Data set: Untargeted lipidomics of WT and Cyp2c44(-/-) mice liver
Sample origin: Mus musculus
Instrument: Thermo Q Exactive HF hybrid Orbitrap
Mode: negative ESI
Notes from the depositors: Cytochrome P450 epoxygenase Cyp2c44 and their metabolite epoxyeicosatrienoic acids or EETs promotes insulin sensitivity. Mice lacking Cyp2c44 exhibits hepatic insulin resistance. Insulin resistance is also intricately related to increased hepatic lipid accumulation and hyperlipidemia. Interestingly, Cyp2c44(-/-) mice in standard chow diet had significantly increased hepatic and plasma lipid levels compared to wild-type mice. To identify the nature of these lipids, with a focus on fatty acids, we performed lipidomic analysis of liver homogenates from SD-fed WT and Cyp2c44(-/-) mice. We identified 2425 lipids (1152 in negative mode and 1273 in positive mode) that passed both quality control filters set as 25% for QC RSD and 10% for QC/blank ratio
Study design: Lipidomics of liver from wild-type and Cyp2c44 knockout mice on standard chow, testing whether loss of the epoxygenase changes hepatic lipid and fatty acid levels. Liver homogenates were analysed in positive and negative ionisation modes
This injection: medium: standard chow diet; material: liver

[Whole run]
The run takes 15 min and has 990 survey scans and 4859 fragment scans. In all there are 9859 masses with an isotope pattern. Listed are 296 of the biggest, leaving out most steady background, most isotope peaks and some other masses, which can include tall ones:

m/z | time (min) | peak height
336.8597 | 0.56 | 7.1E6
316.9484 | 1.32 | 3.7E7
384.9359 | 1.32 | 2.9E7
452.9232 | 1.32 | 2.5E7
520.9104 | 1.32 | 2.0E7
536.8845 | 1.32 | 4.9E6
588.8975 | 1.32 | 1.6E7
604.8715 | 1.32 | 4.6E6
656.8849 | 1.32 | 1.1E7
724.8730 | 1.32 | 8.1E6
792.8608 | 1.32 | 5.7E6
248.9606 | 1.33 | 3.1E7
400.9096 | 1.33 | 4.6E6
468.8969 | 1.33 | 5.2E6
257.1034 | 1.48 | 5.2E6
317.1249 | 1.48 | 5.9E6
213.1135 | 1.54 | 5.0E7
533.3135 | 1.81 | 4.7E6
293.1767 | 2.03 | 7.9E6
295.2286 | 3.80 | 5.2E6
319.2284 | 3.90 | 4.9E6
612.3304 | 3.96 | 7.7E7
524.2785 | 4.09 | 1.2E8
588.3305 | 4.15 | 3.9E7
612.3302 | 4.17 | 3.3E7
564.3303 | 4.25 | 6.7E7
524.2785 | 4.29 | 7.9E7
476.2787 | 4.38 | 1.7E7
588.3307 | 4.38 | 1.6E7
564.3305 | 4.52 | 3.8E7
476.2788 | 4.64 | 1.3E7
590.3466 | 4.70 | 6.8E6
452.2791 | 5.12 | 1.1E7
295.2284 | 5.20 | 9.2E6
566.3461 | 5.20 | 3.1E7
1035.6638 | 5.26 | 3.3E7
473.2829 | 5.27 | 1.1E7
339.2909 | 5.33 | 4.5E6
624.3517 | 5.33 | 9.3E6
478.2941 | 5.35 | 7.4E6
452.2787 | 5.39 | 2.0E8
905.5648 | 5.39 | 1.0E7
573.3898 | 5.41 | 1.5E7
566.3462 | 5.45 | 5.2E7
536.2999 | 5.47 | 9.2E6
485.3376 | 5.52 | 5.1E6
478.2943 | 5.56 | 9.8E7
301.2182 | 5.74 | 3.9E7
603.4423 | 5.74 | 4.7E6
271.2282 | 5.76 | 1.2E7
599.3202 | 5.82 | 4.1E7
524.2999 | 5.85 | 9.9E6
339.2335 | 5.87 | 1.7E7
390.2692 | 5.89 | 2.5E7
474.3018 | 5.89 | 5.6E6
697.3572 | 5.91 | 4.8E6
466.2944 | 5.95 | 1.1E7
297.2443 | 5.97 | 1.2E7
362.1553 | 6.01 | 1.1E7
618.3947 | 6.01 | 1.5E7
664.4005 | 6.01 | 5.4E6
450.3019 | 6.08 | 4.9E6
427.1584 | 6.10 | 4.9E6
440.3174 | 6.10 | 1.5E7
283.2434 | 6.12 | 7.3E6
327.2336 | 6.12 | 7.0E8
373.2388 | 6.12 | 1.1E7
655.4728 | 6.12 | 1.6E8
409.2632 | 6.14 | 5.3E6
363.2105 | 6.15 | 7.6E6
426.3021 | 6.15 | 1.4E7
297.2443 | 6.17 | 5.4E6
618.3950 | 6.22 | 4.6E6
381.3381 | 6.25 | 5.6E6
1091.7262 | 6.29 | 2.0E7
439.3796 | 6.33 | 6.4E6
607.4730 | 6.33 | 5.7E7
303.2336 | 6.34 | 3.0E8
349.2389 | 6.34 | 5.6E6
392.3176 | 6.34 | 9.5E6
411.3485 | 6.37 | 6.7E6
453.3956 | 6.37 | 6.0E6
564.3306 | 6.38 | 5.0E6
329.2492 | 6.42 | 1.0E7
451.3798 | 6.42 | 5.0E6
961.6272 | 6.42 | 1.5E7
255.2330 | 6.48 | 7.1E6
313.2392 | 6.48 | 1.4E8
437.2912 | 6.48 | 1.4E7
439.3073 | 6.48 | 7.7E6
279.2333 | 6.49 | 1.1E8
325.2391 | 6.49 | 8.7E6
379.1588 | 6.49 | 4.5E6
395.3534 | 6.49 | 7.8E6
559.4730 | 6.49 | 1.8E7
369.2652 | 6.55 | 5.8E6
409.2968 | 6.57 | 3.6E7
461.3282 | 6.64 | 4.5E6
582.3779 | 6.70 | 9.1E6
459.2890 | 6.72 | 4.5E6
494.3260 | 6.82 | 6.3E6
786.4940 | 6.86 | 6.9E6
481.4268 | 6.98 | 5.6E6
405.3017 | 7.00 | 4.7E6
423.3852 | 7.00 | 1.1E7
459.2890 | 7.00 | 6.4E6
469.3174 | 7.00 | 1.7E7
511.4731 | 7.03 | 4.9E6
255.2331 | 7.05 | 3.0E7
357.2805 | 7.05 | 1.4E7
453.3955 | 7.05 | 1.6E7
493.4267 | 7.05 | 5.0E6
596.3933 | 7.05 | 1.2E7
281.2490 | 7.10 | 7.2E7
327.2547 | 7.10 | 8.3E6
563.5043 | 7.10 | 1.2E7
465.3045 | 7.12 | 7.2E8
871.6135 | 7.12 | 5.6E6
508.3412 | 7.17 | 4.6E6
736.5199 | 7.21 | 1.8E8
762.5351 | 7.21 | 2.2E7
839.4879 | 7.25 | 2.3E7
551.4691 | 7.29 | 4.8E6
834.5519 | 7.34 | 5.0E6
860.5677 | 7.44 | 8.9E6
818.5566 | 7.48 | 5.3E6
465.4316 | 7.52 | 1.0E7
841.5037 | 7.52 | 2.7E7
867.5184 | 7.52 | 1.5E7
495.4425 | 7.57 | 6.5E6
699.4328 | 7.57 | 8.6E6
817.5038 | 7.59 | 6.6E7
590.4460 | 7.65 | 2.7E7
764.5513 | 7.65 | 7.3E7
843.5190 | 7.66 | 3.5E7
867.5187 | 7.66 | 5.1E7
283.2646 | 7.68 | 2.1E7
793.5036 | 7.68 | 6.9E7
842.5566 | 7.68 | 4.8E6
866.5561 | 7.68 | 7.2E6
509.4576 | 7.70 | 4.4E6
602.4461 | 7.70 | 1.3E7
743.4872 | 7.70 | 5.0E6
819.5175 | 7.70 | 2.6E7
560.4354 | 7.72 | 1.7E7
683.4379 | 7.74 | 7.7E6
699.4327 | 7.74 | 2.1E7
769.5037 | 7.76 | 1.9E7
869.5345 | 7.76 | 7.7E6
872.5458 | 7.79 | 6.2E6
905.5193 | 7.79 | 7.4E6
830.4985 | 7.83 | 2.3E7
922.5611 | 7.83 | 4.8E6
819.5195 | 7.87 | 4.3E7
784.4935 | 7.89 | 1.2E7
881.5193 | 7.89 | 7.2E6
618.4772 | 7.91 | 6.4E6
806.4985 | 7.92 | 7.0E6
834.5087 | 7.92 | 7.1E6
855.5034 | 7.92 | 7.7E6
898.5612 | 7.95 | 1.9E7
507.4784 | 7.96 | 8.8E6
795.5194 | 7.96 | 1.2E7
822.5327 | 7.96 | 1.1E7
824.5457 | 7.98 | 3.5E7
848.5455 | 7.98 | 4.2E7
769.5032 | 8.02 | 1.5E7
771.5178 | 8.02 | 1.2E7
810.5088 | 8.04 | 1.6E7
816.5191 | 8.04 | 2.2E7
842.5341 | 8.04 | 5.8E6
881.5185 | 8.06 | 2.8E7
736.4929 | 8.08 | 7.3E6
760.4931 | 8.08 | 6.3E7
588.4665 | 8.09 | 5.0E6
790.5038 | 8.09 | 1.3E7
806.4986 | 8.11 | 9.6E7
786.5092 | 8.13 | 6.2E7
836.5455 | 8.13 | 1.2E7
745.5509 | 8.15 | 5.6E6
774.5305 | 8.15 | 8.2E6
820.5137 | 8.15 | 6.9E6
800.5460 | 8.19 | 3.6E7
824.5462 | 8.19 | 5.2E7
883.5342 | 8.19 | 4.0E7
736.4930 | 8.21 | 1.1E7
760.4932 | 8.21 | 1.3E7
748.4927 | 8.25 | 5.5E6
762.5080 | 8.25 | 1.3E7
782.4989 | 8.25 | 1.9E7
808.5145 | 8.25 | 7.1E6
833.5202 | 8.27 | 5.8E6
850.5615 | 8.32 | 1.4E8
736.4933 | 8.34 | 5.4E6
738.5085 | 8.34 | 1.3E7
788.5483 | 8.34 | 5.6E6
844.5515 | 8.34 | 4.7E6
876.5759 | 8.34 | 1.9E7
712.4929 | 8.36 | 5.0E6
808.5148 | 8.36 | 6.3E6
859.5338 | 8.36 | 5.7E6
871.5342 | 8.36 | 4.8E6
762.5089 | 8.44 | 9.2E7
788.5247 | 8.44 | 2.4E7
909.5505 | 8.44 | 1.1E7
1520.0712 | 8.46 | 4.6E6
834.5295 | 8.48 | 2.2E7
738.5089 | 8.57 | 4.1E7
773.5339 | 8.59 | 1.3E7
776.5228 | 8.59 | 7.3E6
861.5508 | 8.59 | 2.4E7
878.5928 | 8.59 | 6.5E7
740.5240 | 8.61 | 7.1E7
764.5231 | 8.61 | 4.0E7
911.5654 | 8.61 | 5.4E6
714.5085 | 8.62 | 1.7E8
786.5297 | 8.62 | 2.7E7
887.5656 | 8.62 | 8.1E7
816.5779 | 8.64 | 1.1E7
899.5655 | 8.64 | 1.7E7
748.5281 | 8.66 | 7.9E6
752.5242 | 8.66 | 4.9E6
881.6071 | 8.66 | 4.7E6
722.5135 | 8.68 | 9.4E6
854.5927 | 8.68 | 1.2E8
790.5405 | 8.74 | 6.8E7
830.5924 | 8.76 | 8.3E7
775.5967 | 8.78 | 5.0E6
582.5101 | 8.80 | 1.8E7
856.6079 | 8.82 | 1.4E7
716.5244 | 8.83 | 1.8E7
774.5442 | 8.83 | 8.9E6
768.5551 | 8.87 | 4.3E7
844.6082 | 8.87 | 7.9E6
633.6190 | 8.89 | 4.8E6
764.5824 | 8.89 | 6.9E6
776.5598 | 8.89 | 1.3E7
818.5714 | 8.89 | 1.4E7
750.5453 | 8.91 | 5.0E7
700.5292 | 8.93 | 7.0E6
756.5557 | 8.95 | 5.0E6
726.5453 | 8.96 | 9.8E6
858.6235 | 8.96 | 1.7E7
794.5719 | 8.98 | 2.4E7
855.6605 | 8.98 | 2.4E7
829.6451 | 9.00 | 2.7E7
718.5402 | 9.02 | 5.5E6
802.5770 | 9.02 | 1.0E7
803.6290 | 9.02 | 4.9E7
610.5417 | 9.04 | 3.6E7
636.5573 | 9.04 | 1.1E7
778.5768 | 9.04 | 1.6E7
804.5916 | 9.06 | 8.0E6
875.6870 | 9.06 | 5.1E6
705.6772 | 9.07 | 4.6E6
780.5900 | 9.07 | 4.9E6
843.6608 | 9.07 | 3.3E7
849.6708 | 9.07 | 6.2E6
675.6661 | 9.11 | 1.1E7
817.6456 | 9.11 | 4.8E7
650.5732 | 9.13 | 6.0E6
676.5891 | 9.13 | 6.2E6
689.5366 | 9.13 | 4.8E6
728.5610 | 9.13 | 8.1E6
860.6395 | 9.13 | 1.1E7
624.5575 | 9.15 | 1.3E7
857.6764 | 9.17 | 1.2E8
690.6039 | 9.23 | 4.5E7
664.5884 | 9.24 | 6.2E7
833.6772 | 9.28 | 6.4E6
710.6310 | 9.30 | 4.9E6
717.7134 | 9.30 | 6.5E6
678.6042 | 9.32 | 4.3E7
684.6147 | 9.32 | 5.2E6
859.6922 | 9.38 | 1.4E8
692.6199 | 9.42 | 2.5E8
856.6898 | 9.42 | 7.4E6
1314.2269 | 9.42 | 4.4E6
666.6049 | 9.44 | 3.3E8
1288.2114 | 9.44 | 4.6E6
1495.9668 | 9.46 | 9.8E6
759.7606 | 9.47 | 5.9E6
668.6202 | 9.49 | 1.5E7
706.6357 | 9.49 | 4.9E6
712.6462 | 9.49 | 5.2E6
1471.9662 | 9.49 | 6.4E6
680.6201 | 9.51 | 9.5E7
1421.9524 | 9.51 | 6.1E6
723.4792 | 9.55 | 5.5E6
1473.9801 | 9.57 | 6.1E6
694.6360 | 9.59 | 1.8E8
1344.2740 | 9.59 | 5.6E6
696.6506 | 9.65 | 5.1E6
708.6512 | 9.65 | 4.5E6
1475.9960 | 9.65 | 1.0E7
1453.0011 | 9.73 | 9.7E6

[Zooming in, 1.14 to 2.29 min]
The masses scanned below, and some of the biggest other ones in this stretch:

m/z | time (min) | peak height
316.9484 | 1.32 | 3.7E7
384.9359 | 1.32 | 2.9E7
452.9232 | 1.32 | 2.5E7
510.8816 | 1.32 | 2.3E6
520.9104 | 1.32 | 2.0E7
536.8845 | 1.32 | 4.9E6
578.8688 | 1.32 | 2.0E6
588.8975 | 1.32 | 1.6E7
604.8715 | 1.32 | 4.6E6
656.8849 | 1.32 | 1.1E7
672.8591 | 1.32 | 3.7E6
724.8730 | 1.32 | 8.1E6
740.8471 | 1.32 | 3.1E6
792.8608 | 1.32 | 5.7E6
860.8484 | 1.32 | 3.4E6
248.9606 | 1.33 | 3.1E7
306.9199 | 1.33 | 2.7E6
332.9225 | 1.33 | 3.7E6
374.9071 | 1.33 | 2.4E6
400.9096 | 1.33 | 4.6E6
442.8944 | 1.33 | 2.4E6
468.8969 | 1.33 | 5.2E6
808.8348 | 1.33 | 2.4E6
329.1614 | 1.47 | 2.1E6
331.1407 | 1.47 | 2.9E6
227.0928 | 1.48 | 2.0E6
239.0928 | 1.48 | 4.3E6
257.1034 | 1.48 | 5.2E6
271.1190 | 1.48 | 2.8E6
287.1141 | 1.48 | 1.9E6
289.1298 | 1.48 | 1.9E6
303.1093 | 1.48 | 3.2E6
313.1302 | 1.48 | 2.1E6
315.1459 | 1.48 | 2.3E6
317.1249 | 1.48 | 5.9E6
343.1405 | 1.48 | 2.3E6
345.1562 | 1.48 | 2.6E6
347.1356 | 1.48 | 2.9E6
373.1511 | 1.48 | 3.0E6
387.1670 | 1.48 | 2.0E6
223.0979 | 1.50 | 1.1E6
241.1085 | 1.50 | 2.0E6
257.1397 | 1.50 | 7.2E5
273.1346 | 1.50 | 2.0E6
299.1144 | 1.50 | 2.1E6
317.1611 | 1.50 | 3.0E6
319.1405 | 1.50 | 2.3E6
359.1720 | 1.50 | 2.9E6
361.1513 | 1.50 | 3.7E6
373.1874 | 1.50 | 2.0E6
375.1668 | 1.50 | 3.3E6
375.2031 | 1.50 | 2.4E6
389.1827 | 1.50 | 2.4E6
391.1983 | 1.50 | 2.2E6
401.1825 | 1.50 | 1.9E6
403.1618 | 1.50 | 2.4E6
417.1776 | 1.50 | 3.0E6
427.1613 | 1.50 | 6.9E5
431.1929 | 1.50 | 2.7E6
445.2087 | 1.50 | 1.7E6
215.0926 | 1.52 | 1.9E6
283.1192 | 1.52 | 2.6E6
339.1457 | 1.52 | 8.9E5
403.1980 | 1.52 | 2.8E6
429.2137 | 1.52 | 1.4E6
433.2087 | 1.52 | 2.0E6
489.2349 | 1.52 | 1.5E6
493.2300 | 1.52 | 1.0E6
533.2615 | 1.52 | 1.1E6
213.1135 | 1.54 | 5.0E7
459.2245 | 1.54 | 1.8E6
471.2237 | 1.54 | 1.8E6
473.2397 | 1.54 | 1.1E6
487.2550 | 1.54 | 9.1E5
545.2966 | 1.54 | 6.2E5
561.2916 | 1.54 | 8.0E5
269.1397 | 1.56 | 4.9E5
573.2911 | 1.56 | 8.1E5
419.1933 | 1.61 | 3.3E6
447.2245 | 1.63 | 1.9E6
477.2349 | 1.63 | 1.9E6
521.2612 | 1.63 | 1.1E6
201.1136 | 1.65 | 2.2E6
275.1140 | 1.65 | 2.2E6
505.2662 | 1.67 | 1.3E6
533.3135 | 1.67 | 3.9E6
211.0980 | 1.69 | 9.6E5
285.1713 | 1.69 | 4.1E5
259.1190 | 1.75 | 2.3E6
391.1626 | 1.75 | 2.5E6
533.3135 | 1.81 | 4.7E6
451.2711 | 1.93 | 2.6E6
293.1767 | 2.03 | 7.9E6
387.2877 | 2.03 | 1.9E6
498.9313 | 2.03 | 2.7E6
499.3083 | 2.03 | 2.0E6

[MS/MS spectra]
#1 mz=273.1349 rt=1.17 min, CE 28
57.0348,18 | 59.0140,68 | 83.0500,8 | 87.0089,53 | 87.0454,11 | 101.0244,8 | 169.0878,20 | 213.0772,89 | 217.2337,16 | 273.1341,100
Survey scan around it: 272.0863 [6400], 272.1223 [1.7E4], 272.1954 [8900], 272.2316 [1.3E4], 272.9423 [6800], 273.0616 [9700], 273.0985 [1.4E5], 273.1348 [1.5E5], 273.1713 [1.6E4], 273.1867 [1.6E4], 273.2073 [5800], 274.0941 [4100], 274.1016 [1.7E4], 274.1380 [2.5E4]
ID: Composition C13H21O6-; not identified further. Estimated probability 1.00.
Fragment ions:
57.0348 C3H5O-
59.0140 C2H3O2-
83.0500 C5H7O-
87.0089 C3H3O3-
87.0454 C4H7O2-
101.0244 C4H5O3-
169.0878 C9H13O3-
213.0772 C10H13O5- loss of C3H8O
273.1341 precursor

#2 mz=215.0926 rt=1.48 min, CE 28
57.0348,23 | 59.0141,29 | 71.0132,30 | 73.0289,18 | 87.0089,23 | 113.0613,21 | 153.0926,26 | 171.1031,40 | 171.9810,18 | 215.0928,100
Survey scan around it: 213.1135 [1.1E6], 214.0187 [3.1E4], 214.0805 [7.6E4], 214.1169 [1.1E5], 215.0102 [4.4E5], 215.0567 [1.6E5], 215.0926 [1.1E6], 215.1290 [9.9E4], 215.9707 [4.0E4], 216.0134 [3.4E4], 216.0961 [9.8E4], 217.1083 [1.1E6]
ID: Composition C10H15O5-; not identified further. Estimated probability 1.00.
Fragment ions:
57.0348 C3H5O-
59.0141 C2H3O2-
71.0132 C3H3O2-
73.0289 C3H5O2-
87.0089 C3H3O3-
113.0613 C6H9O2-
153.0926 C9H13O2- loss of CH2O3
171.1031 C9H15O3- loss of CO2
215.0928 precursor

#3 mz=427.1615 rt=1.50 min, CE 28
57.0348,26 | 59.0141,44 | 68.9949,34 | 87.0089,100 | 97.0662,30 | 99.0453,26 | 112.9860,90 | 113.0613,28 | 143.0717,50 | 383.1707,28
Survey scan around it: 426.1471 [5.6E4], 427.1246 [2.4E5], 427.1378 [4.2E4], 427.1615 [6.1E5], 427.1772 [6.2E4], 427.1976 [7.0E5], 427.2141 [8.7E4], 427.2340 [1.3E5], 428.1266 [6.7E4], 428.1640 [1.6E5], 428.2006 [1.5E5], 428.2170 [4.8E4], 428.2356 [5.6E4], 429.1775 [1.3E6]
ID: Ion formula probably C20H27O10-. Estimated probability 0.82. The spectrum may be mixed.
Fragment ions:
57.0348 C3H5O-
59.0141 C2H3O2-
87.0089 C3H3O3-
97.0662 C6H9O-
99.0453 C5H7O2-
113.0613 C6H9O2-
143.0717 C7H11O3-
383.1707 C19H27O8- loss of CO2

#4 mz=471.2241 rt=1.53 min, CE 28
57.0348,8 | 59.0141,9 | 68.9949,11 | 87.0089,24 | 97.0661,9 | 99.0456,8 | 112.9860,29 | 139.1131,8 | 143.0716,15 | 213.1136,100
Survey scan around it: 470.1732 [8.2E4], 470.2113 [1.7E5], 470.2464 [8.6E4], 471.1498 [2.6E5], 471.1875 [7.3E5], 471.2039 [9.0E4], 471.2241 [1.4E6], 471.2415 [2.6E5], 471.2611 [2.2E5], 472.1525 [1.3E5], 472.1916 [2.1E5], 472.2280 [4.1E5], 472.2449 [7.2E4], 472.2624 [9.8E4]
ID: Composition C23H35O10-; not identified further. This ion alone may not settle the call. Estimated probability 0.93.
Fragment ions:
57.0348 C3H5O-
59.0141 C2H3O2-
87.0089 C3H3O3-
97.0661 C6H9O-
99.0456 C5H7O2-
139.1131 C9H15O-
143.0716 C7H11O3-
213.1136 C11H17O4-

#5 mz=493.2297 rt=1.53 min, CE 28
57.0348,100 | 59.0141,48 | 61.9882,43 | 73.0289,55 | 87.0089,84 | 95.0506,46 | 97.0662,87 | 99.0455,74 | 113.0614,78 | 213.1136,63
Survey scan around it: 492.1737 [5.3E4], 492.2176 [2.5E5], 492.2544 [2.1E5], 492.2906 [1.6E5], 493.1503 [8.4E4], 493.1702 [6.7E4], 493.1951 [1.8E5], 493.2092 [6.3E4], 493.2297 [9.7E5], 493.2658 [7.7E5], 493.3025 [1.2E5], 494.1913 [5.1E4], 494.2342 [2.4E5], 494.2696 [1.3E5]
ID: Composition C22H37O12-; not identified further. Estimated probability 0.99.
Fragment ions:
57.0348 C3H5O-
59.0141 C2H3O2-
73.0289 C3H5O2-
87.0089 C3H3O3-
95.0506 C6H7O-
97.0662 C6H9O-
99.0455 C5H7O2-
113.0614 C6H9O2-
213.1136 C11H17O4-

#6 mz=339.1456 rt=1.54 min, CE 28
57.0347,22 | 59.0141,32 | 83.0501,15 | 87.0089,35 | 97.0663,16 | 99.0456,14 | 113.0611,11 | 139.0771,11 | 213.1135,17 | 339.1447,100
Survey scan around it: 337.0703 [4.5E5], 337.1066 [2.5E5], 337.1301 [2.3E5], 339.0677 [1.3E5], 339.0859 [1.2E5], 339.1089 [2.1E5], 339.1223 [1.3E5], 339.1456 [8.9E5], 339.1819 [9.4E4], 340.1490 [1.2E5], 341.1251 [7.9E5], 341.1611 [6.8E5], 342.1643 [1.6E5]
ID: Composition C17H23O7-; not identified further. Estimated probability 0.98.
Fragment ions:
57.0347 C3H5O-
59.0141 C2H3O2-
83.0501 C5H7O-
87.0089 C3H3O3-
97.0663 C6H9O-
99.0456 C5H7O2-
113.0611 C6H9O2-
139.0771 C8H11O2-
213.1135 C11H17O4-
339.1447 precursor

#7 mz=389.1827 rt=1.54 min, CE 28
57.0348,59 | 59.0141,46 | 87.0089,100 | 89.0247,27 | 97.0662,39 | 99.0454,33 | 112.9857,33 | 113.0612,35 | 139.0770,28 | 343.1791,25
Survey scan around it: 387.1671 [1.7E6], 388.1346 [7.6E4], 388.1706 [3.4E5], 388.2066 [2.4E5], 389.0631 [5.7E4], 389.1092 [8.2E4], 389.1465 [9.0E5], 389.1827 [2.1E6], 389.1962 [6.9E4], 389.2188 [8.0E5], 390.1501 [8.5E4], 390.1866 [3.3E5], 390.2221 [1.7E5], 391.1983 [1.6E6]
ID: Composition C18H29O9-; not identified further. Estimated probability 1.00.
Fragment ions:
57.0348 C3H5O-
59.0141 C2H3O2-
87.0089 C3H3O3-
89.0247 C3H5O3-
97.0662 C6H9O-
99.0454 C5H7O2-
113.0612 C6H9O2-
139.0770 C8H11O2-

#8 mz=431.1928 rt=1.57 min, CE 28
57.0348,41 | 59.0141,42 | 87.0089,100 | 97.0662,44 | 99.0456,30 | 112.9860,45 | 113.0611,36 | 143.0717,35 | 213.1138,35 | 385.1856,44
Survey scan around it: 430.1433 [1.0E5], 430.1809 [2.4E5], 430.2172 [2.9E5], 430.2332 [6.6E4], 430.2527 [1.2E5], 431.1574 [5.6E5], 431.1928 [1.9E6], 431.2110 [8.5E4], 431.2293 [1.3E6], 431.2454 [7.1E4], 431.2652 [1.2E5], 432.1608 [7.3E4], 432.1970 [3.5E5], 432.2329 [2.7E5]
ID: Composition C20H31O10-; not identified further. Estimated probability 0.97.
Fragment ions:
57.0348 C3H5O-
59.0141 C2H3O2-
87.0089 C3H3O3-
97.0662 C6H9O-
99.0456 C5H7O2-
113.0611 C6H9O2-
143.0717 C7H11O3-
213.1138 C11H17O4-

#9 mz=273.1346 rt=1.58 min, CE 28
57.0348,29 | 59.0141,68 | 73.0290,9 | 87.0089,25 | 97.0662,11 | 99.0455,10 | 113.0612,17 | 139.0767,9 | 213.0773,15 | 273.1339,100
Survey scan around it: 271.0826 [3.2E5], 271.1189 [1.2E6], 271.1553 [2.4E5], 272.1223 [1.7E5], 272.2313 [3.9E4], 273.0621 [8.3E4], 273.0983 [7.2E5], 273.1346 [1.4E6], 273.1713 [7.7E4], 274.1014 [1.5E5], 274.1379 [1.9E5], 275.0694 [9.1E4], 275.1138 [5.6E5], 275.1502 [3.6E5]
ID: Composition C13H21O6-; not identified further. Estimated probability 0.98.
Fragment ions:
57.0348 C3H5O-
59.0141 C2H3O2-
73.0290 C3H5O2-
87.0089 C3H3O3-
97.0662 C6H9O-
99.0455 C5H7O2-
113.0612 C6H9O2-
139.0767 C8H11O2-
213.0773 C10H13O5- loss of C3H8O
273.1339 precursor

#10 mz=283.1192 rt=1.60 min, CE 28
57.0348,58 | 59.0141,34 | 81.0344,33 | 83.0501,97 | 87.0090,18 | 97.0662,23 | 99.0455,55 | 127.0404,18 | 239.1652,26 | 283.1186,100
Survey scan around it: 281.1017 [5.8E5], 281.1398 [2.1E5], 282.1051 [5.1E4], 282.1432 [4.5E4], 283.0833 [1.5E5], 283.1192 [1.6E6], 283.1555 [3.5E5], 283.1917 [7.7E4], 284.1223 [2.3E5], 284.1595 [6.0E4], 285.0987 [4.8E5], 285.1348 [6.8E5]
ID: C14H19O6-; most likely C14H20O6 as [M-H]-. No structure assigned. Estimated probability 0.88.
Fragment ions:
57.0348 C3H5O-
59.0141 C2H3O2-
81.0344 C5H5O-
83.0501 C5H7O-
87.0090 C3H3O3-
97.0662 C6H9O-
99.0455 C5H7O2-
127.0404 C6H7O3-
283.1186 precursor

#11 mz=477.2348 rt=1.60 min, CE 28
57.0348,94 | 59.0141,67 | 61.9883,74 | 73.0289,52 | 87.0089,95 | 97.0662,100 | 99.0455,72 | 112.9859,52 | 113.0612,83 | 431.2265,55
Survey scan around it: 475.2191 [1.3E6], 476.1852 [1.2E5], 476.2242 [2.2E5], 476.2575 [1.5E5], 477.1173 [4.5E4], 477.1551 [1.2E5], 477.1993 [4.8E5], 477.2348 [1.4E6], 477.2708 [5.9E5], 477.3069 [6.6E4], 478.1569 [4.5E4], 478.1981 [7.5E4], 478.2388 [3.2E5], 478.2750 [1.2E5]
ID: Composition C22H37O11-; not identified further. Estimated probability 0.97.
Fragment ions:
57.0348 C3H5O-
59.0141 C2H3O2-
73.0289 C3H5O2-
87.0089 C3H3O3-
97.0662 C6H9O-
99.0455 C5H7O2-
113.0612 C6H9O2-

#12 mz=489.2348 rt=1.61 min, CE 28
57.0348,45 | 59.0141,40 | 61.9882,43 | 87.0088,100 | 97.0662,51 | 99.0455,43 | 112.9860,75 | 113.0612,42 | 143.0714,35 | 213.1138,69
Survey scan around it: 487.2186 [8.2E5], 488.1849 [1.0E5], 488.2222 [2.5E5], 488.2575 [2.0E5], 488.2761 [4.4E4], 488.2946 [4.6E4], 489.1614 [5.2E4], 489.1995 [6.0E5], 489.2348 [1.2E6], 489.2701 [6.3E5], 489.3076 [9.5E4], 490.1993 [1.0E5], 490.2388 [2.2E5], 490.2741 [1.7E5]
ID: Composition C23H37O11-; not identified further. Estimated probability 0.98.
Fragment ions:
57.0348 C3H5O-
59.0141 C2H3O2-
87.0088 C3H3O3-
97.0662 C6H9O-
99.0455 C5H7O2-
113.0612 C6H9O2-
143.0714 C7H11O3-
213.1138 C11H17O4-

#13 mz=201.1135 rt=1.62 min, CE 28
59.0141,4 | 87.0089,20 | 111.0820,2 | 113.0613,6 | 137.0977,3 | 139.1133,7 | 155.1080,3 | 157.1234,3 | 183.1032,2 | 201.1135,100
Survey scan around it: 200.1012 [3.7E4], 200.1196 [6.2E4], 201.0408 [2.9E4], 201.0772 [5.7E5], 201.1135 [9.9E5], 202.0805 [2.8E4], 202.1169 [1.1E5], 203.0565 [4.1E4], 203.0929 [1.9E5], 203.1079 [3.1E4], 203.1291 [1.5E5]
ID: Composition C10H17O4-; not identified further. Estimated probability 1.00.
Fragment ions:
59.0141 C2H3O2-
87.0089 C3H3O3-
111.0820 C7H11O- loss of C3H6O3
113.0613 C6H9O2- loss of C4H8O2
137.0977 C9H13O- loss of CH2O2 + H2O
139.1133 C9H15O- loss of CH2O3
155.1080 C9H15O2- loss of CH2O2
157.1234 C9H17O2- loss of CO2
183.1032 C10H15O3- loss of H2O
201.1135 precursor

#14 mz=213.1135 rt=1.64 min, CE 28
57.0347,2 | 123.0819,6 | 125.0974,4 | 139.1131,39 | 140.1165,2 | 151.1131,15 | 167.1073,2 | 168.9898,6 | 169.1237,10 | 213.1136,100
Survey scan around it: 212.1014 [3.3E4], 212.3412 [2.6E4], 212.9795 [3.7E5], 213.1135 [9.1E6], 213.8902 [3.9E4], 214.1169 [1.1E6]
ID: Composition C11H17O4-; not identified further. Estimated probability 1.00.
Fragment ions:
57.0347 C3H5O-
123.0819 C8H11O- loss of C3H6O3
125.0974 C8H13O- loss of C3H4O3
139.1131 C9H15O- loss of C2H2O3
151.1131 C10H15O- loss of CH2O3
167.1073 C10H15O2- loss of CH2O2
169.1237 C10H17O2- loss of CO2
213.1136 precursor

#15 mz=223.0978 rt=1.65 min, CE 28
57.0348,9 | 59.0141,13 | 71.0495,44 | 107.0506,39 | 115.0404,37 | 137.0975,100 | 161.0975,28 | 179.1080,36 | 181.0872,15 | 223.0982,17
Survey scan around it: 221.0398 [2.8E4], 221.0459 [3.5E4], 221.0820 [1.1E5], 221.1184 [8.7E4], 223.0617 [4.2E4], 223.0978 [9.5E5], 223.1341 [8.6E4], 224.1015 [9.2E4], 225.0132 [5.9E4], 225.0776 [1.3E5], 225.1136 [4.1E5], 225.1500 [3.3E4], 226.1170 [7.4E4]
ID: C12H15O4-; most likely C12H16O4 as [M-H]-. No structure assigned. Estimated probability 1.00.
Fragment ions:
57.0348 C3H5O-
59.0141 C2H3O2-
71.0495 C4H7O-
107.0506 C7H7O-
115.0404 C5H7O3-
137.0975 C9H13O- loss of C3H2O3
161.0975 C11H13O- loss of CH2O3
179.1080 C11H15O2- loss of CO2
181.0872 C10H13O3- loss of C2H2O
223.0982 precursor

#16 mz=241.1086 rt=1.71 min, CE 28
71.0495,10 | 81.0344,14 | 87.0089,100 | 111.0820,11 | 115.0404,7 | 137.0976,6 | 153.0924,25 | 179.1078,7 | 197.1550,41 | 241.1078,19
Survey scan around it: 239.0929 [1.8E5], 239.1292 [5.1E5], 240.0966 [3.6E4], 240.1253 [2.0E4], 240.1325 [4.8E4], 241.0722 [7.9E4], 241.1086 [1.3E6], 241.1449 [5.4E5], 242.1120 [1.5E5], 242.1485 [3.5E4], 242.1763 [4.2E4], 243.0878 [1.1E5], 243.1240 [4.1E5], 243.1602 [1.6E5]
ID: Composition C12H17O5-; not identified further. Estimated probability 0.99.
Fragment ions:
71.0495 C4H7O-
81.0344 C5H5O-
87.0089 C3H3O3-
111.0820 C7H11O-
115.0404 C5H7O3-
137.0976 C9H13O-
153.0924 C9H13O2- loss of C3H4O3
179.1078 C11H15O2- loss of CH2O3
241.1078 precursor

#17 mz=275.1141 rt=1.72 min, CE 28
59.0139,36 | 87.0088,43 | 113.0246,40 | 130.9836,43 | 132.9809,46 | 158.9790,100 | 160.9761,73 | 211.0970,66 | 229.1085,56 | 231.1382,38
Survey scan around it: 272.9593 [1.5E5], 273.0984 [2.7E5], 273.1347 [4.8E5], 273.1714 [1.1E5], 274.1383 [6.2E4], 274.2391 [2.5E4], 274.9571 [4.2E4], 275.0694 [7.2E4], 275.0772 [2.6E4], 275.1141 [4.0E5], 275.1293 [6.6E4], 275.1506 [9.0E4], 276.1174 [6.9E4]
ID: Composition C12H19O7-; not identified further. This ion alone may not settle the call.

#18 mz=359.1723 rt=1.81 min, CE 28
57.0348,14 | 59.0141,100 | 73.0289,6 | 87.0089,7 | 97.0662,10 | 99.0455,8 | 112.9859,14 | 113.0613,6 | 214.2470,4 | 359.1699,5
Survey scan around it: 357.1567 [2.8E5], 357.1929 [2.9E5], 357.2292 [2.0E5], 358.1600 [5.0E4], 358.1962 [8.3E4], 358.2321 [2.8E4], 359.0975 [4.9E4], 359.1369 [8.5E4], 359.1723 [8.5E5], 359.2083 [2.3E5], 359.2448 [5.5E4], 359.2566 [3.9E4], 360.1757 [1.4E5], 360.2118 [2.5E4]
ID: Composition C17H27O8-; not identified further. Estimated probability 0.99.
Fragment ions:
57.0348 C3H5O-
59.0141 C2H3O2-
73.0289 C3H5O2-
87.0089 C3H3O3-
97.0662 C6H9O-
99.0455 C5H7O2-
113.0613 C6H9O2-
359.1699 precursor

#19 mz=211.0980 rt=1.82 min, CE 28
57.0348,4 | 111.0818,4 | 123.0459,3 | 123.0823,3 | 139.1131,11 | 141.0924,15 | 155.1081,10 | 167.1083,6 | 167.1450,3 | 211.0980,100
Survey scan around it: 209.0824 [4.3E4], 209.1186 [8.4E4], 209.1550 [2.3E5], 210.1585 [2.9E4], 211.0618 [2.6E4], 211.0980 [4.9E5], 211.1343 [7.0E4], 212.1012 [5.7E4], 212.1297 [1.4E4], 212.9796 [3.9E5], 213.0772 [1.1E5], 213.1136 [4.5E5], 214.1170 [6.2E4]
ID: Composition C11H15O4-; not identified further. Estimated probability 1.00.
Fragment ions:
57.0348 C3H5O-
111.0818 C7H11O-
123.0459 C7H7O2- loss of C4H8O2
123.0823 C8H11O- loss of C3H4O3
139.1131 C9H15O- loss of C2O3
141.0924 C8H13O2- loss of C3H2O2
155.1081 C9H15O2- loss of C2O2
167.1083 C10H15O2- loss of CO2
211.0980 precursor

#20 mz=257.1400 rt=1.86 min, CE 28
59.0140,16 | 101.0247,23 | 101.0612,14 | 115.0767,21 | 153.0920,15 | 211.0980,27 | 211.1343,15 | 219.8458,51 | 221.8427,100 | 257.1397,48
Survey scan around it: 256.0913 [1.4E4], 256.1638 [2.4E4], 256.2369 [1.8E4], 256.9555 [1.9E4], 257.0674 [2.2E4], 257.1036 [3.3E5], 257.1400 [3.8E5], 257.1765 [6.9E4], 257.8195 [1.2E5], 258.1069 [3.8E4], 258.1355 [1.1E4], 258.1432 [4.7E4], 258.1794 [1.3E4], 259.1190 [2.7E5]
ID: Composition C13H21O5-; not identified further. Estimated probability 0.99. The spectrum may be mixed.
Fragment ions:
59.0140 C2H3O2-
101.0247 C4H5O3-
101.0612 C5H9O2-
115.0767 C6H11O2-
153.0920 C9H13O2-
211.0980 C11H15O4- loss of C2H6O
211.1343 C12H19O3- loss of CH2O2
257.1397 precursor

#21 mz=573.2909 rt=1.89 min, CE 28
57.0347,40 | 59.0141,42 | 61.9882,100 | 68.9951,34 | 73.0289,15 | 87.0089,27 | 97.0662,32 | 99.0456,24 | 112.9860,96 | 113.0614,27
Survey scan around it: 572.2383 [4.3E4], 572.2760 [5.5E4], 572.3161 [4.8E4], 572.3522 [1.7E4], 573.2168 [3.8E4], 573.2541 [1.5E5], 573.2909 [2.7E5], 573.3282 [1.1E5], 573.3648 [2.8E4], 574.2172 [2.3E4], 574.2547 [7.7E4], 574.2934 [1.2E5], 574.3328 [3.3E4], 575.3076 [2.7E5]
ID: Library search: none. No confident formula. By mass alone: 113.0614 C6H9O2-, 99.0456 C5H7O2-, 97.0662 C6H9O-, 87.0089 C3H3O3-, 59.0141 C2H3O2-, 57.0347 C3H5O-. The spectrum may be mixed.

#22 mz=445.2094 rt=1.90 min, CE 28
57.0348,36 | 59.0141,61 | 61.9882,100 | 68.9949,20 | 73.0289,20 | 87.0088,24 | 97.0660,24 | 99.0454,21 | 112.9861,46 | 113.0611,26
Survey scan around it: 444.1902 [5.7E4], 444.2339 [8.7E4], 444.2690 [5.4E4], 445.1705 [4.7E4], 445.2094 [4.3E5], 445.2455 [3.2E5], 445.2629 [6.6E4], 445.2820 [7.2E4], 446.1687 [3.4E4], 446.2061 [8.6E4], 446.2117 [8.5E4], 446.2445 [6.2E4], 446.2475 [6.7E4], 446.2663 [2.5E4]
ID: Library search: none. No confident formula. By mass alone: 113.0611 C6H9O2-, 99.0454 C5H7O2-, 97.0660 C6H9O-, 87.0088 C3H3O3-, 59.0141 C2H3O2-, 57.0348 C3H5O-. The spectrum may be mixed.

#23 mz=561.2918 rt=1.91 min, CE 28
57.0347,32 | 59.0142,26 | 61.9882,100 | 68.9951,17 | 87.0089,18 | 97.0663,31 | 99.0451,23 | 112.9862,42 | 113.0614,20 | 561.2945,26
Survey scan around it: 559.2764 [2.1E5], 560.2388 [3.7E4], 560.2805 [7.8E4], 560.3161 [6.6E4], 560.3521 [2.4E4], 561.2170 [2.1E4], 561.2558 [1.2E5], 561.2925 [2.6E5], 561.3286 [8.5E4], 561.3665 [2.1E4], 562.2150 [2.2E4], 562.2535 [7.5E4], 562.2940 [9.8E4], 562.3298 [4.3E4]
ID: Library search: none. No confident formula. By mass alone: 113.0614 C6H9O2-, 99.0451 C5H7O2-, 97.0663 C6H9O-, 87.0089 C3H3O3-, 59.0142 C2H3O2-, 57.0347 C3H5O-.

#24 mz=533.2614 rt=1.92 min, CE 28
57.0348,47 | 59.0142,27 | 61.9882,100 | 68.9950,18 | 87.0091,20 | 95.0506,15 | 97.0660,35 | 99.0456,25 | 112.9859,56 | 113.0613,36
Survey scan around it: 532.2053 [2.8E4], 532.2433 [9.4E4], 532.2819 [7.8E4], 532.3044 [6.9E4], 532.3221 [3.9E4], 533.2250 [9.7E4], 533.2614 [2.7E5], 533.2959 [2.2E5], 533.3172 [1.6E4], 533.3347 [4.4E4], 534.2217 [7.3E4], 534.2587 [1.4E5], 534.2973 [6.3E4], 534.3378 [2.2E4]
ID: Ion formula probably C25H41O12-. This ion alone may not settle the call. Estimated probability 0.77. The spectrum may be mixed.
Fragment ions:
57.0348 C3H5O-
59.0142 C2H3O2-
87.0091 C3H3O3-
95.0506 C6H7O-
97.0660 C6H9O-
99.0456 C5H7O2-
113.0613 C6H9O2-

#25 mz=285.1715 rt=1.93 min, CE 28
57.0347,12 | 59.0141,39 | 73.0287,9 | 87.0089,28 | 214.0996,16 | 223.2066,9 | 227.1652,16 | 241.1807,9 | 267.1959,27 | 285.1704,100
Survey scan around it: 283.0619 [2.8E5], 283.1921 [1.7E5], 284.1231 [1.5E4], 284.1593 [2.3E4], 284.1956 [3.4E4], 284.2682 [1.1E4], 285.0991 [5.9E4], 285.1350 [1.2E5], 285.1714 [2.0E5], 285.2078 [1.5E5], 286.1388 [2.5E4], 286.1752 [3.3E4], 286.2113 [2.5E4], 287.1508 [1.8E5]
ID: Composition C15H25O5-; not identified further. Estimated probability 0.95.
Fragment ions:
57.0347 C3H5O-
59.0141 C2H3O2-
73.0287 C3H5O2-
87.0089 C3H3O3-
227.1652 C13H23O3- loss of C2H2O2
241.1807 C14H25O3- loss of CO2
285.1704 precursor

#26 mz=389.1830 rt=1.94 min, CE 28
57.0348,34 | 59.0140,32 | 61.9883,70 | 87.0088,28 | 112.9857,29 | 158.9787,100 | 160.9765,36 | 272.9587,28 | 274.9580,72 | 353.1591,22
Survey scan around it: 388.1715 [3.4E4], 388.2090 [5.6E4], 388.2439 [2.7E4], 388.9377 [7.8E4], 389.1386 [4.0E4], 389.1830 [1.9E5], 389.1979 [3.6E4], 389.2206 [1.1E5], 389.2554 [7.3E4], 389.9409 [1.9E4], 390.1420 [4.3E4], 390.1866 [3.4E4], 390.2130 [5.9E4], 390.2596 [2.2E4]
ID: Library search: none. No confident formula. By mass alone: 87.0088 C3H3O3-, 59.0140 C2H3O2-, 57.0348 C3H5O-. The spectrum may be mixed.

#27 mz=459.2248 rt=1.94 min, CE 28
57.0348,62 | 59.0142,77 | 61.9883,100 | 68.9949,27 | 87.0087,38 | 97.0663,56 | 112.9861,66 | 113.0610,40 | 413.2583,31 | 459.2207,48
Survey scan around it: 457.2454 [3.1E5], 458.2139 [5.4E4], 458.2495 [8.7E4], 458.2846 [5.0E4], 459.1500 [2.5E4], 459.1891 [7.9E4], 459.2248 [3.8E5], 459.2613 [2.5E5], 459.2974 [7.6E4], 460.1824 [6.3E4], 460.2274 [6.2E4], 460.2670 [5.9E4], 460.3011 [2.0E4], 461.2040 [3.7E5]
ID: Ion formula probably C22H35O10-. The call may need more than this one scan. Estimated probability 0.63. The spectrum may be mixed.
Fragment ions:
57.0348 C3H5O-
59.0142 C2H3O2-
87.0087 C3H3O3-
97.0663 C6H9O-
113.0610 C6H9O2-
459.2207 precursor

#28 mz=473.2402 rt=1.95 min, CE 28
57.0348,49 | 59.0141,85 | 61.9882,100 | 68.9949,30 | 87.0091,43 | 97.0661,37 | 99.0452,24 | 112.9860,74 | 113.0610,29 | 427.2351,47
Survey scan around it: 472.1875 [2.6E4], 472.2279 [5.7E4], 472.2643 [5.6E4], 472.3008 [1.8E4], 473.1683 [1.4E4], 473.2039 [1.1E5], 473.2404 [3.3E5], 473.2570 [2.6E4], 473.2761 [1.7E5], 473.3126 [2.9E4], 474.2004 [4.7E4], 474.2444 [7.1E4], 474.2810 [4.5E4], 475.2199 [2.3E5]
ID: Ion formula probably C23H37O10-. Estimated probability 0.81. The spectrum may be mixed.
Fragment ions:
57.0348 C3H5O-
59.0141 C2H3O2-
87.0091 C3H3O3-
97.0661 C6H9O-
99.0452 C5H7O2-
113.0610 C6H9O2-
427.2351 C22H35O8- loss of CH2O2

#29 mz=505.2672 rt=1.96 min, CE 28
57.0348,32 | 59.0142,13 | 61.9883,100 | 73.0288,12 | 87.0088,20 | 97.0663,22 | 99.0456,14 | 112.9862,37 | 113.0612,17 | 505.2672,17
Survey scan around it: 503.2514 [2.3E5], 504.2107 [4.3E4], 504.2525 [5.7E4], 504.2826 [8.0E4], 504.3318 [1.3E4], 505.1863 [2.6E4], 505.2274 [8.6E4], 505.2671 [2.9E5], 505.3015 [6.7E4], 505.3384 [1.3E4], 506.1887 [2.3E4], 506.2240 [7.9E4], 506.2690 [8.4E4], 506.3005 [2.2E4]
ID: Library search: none. No confident formula. By mass alone: 113.0612 C6H9O2-, 99.0456 C5H7O2-, 97.0663 C6H9O-, 87.0088 C3H3O3-, 59.0142 C2H3O2-, 57.0348 C3H5O-.

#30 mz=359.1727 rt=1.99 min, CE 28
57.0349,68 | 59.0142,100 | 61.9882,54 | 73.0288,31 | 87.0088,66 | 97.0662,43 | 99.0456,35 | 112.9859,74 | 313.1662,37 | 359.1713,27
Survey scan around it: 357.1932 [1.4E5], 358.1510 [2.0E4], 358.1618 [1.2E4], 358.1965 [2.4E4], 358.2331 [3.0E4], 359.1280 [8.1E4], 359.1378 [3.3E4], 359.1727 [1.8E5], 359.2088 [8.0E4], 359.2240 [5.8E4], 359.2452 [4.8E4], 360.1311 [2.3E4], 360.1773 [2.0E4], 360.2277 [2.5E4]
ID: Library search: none. No confident formula. Losses from the precursor: CH2O2 to 313.1662. By mass alone: 99.0456 C5H7O2-, 97.0662 C6H9O-, 87.0088 C3H3O3-, 59.0142 C2H3O2-, 57.0349 C3H5O-. The spectrum may be mixed.

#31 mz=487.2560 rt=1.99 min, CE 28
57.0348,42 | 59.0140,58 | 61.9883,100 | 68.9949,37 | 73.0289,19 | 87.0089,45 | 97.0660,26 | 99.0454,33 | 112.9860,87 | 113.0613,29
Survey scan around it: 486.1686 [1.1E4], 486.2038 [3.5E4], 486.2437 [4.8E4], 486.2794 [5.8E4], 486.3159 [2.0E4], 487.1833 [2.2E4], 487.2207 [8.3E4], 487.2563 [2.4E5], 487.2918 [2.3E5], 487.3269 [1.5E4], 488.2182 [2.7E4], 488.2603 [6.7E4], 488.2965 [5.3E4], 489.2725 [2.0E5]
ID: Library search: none. No confident formula. By mass alone: 113.0613 C6H9O2-, 99.0454 C5H7O2-, 97.0660 C6H9O-, 87.0089 C3H3O3-, 59.0140 C2H3O2-, 57.0348 C3H5O-. The spectrum may be mixed.

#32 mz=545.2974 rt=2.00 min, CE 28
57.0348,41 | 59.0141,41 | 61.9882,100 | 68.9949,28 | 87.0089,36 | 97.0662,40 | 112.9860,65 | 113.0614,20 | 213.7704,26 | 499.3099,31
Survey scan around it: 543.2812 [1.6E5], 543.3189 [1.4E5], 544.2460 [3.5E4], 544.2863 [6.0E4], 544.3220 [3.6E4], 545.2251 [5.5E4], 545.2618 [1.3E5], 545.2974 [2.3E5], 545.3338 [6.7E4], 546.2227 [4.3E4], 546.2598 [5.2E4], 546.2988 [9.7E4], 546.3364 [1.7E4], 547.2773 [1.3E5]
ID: Ion formula probably C27H45O11-. This ion alone may not settle the call. Much of the strong signal is not assigned to this ion. The spectrum may be mixed.

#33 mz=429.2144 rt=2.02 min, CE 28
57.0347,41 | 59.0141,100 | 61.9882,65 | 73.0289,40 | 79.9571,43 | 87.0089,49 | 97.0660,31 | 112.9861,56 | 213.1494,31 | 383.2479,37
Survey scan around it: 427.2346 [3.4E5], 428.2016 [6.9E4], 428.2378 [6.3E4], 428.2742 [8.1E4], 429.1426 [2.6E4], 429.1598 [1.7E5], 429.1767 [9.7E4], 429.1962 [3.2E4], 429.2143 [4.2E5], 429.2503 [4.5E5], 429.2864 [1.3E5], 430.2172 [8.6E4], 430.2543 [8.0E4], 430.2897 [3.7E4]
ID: Ion formula probably C21H33O9-. This ion alone may not settle the call. Estimated probability 0.58. The spectrum may be mixed.
Fragment ions:
57.0347 C3H5O-
59.0141 C2H3O2-
73.0289 C3H5O2-
87.0089 C3H3O3-
97.0660 C6H9O-
213.1494 C12H21O3-

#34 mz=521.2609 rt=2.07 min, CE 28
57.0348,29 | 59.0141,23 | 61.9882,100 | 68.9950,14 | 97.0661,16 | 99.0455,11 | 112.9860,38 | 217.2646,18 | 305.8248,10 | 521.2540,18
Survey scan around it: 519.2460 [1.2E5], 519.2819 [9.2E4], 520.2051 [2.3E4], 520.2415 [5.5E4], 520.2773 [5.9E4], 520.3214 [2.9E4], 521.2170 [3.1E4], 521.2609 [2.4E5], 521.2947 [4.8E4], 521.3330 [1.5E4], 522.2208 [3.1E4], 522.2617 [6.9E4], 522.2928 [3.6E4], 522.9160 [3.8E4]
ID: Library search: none. No confident formula. By mass alone: 99.0455 C5H7O2-, 97.0661 C6H9O-, 59.0141 C2H3O2-, 57.0348 C3H5O-.

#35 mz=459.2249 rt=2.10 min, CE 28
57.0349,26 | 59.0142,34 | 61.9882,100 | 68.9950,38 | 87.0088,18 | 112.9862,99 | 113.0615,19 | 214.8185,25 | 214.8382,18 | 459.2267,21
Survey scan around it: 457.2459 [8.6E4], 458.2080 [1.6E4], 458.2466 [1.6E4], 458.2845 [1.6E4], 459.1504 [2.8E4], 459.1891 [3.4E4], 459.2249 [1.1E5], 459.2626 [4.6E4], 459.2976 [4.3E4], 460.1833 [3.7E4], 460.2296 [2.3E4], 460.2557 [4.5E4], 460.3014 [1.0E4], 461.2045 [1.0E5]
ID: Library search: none. No confident formula. By mass alone: 113.0615 C6H9O2-, 87.0088 C3H3O3-, 59.0142 C2H3O2-, 57.0349 C3H5O-. The spectrum may be mixed.

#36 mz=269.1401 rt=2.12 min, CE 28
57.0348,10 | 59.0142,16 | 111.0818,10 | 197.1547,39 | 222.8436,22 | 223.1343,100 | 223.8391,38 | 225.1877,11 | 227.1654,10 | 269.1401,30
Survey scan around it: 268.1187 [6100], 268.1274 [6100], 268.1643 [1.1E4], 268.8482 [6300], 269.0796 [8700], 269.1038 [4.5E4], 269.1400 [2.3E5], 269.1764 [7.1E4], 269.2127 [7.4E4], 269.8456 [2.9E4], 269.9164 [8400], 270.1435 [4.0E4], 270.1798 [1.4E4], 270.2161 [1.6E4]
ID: Composition C14H21O5-; not identified further. This ion alone may not settle the call. Estimated probability 0.98.
Fragment ions:
57.0348 C3H5O-
59.0142 C2H3O2-
111.0818 C7H11O-
197.1547 C12H21O2- loss of C2O3
223.1343 C13H19O3- loss of CH2O2
269.1401 precursor

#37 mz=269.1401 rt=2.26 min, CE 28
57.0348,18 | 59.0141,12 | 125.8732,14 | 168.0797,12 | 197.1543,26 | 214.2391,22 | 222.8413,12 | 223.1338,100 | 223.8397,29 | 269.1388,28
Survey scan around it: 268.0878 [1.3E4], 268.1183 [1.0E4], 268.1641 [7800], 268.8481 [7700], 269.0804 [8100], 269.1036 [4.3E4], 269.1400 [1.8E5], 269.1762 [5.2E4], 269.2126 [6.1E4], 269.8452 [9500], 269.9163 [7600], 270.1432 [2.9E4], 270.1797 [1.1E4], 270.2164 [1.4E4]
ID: Composition C14H21O5-; not identified further. This ion alone may not settle the call. Estimated probability 0.97.
Fragment ions:
57.0348 C3H5O-
59.0141 C2H3O2-
168.0797 C9H12O3-•
197.1543 C12H21O2- loss of C2O3
223.1338 C13H19O3- loss of CH2O2
269.1388 precursor

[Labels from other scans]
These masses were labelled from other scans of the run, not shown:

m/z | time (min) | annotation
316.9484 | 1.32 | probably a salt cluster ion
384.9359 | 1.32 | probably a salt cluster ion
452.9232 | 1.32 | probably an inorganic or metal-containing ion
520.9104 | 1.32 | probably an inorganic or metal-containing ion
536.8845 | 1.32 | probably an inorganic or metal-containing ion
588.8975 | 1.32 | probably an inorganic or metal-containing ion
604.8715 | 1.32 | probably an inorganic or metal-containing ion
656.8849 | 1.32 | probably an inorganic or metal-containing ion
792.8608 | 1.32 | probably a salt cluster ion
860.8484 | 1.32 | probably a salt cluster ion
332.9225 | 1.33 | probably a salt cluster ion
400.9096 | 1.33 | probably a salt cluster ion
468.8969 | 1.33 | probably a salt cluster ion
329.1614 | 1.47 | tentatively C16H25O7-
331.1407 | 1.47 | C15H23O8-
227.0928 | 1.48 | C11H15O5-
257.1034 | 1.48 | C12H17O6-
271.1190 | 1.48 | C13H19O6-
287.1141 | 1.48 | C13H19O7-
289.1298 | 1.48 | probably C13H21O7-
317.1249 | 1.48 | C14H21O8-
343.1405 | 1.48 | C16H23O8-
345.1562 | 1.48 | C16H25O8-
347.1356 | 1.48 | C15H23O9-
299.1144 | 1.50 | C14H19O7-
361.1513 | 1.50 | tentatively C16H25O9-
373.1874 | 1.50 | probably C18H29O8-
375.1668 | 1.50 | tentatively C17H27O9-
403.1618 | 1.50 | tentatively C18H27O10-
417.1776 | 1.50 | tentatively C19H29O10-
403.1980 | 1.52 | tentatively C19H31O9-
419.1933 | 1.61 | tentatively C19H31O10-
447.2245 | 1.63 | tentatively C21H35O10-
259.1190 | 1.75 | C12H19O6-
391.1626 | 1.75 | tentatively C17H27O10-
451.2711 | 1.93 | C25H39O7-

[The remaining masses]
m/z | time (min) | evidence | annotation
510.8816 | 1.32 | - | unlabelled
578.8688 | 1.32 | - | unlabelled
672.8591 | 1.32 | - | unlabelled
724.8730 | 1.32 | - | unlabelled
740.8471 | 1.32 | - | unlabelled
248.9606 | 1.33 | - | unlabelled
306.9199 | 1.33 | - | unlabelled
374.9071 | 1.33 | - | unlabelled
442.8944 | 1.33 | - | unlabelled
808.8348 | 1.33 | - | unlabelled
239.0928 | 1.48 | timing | probably [M-H-H2O]- of the molecule that gives 257.1034 (C12H18O6)
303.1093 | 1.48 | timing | probably [M+HCOO]- of the molecule that gives 257.1034 (C12H18O6)
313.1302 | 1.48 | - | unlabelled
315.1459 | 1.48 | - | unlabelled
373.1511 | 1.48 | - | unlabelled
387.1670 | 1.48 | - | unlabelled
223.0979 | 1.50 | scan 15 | probably C12H16O4 [M-H]-
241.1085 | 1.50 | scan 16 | C12H17O5-
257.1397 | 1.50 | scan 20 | C13H21O5- (the spectrum may be mixed)
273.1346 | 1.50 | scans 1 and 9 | C13H21O6-
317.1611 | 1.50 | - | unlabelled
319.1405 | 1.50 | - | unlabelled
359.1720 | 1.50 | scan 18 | C17H27O8-
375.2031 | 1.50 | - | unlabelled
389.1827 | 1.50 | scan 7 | C18H29O9-
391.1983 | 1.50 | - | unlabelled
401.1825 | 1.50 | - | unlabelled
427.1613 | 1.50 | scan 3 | tentatively C20H27O10- (the spectrum may be mixed)
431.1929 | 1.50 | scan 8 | C20H31O10-
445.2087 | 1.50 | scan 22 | unlabelled
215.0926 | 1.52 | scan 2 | C10H15O5-
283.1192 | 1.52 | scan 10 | probably C14H20O6 [M-H]-
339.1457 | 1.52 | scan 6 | C17H23O7-
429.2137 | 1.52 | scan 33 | tentatively C21H33O9- (the spectrum may be mixed)
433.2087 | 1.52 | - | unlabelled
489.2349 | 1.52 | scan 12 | C23H37O11-
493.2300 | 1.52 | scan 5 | C22H37O12-
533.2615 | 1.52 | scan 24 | tentatively C25H41O12- (the spectrum may be mixed)
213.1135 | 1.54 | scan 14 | C11H17O4-
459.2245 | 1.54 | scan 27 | tentatively C22H35O10- (the spectrum may be mixed)
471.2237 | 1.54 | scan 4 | probably C23H35O10-
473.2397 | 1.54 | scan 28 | tentatively C23H37O10- (the spectrum may be mixed)
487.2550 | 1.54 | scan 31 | unlabelled
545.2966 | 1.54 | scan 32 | tentatively C27H45O11- (the spectrum may be mixed)
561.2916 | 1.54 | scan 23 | unlabelled
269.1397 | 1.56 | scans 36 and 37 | probably C14H21O5-
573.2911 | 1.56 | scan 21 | unlabelled
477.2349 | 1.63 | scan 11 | C22H37O11-
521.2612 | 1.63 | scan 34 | unlabelled
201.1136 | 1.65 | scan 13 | C10H17O4-
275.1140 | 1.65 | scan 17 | probably C12H19O7-
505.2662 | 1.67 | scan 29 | unlabelled
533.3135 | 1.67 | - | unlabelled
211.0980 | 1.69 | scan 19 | C11H15O4-
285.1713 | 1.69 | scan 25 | C15H25O5-
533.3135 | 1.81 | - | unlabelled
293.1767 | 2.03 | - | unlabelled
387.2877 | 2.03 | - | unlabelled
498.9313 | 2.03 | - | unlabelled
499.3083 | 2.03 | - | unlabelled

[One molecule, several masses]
- At 1.48 min, 3 masses probably come from one molecule, C12H18O6: 257.1034 [M-H]-, 303.1093 [M+HCOO]- and 239.0928 [M-H-H2O]-.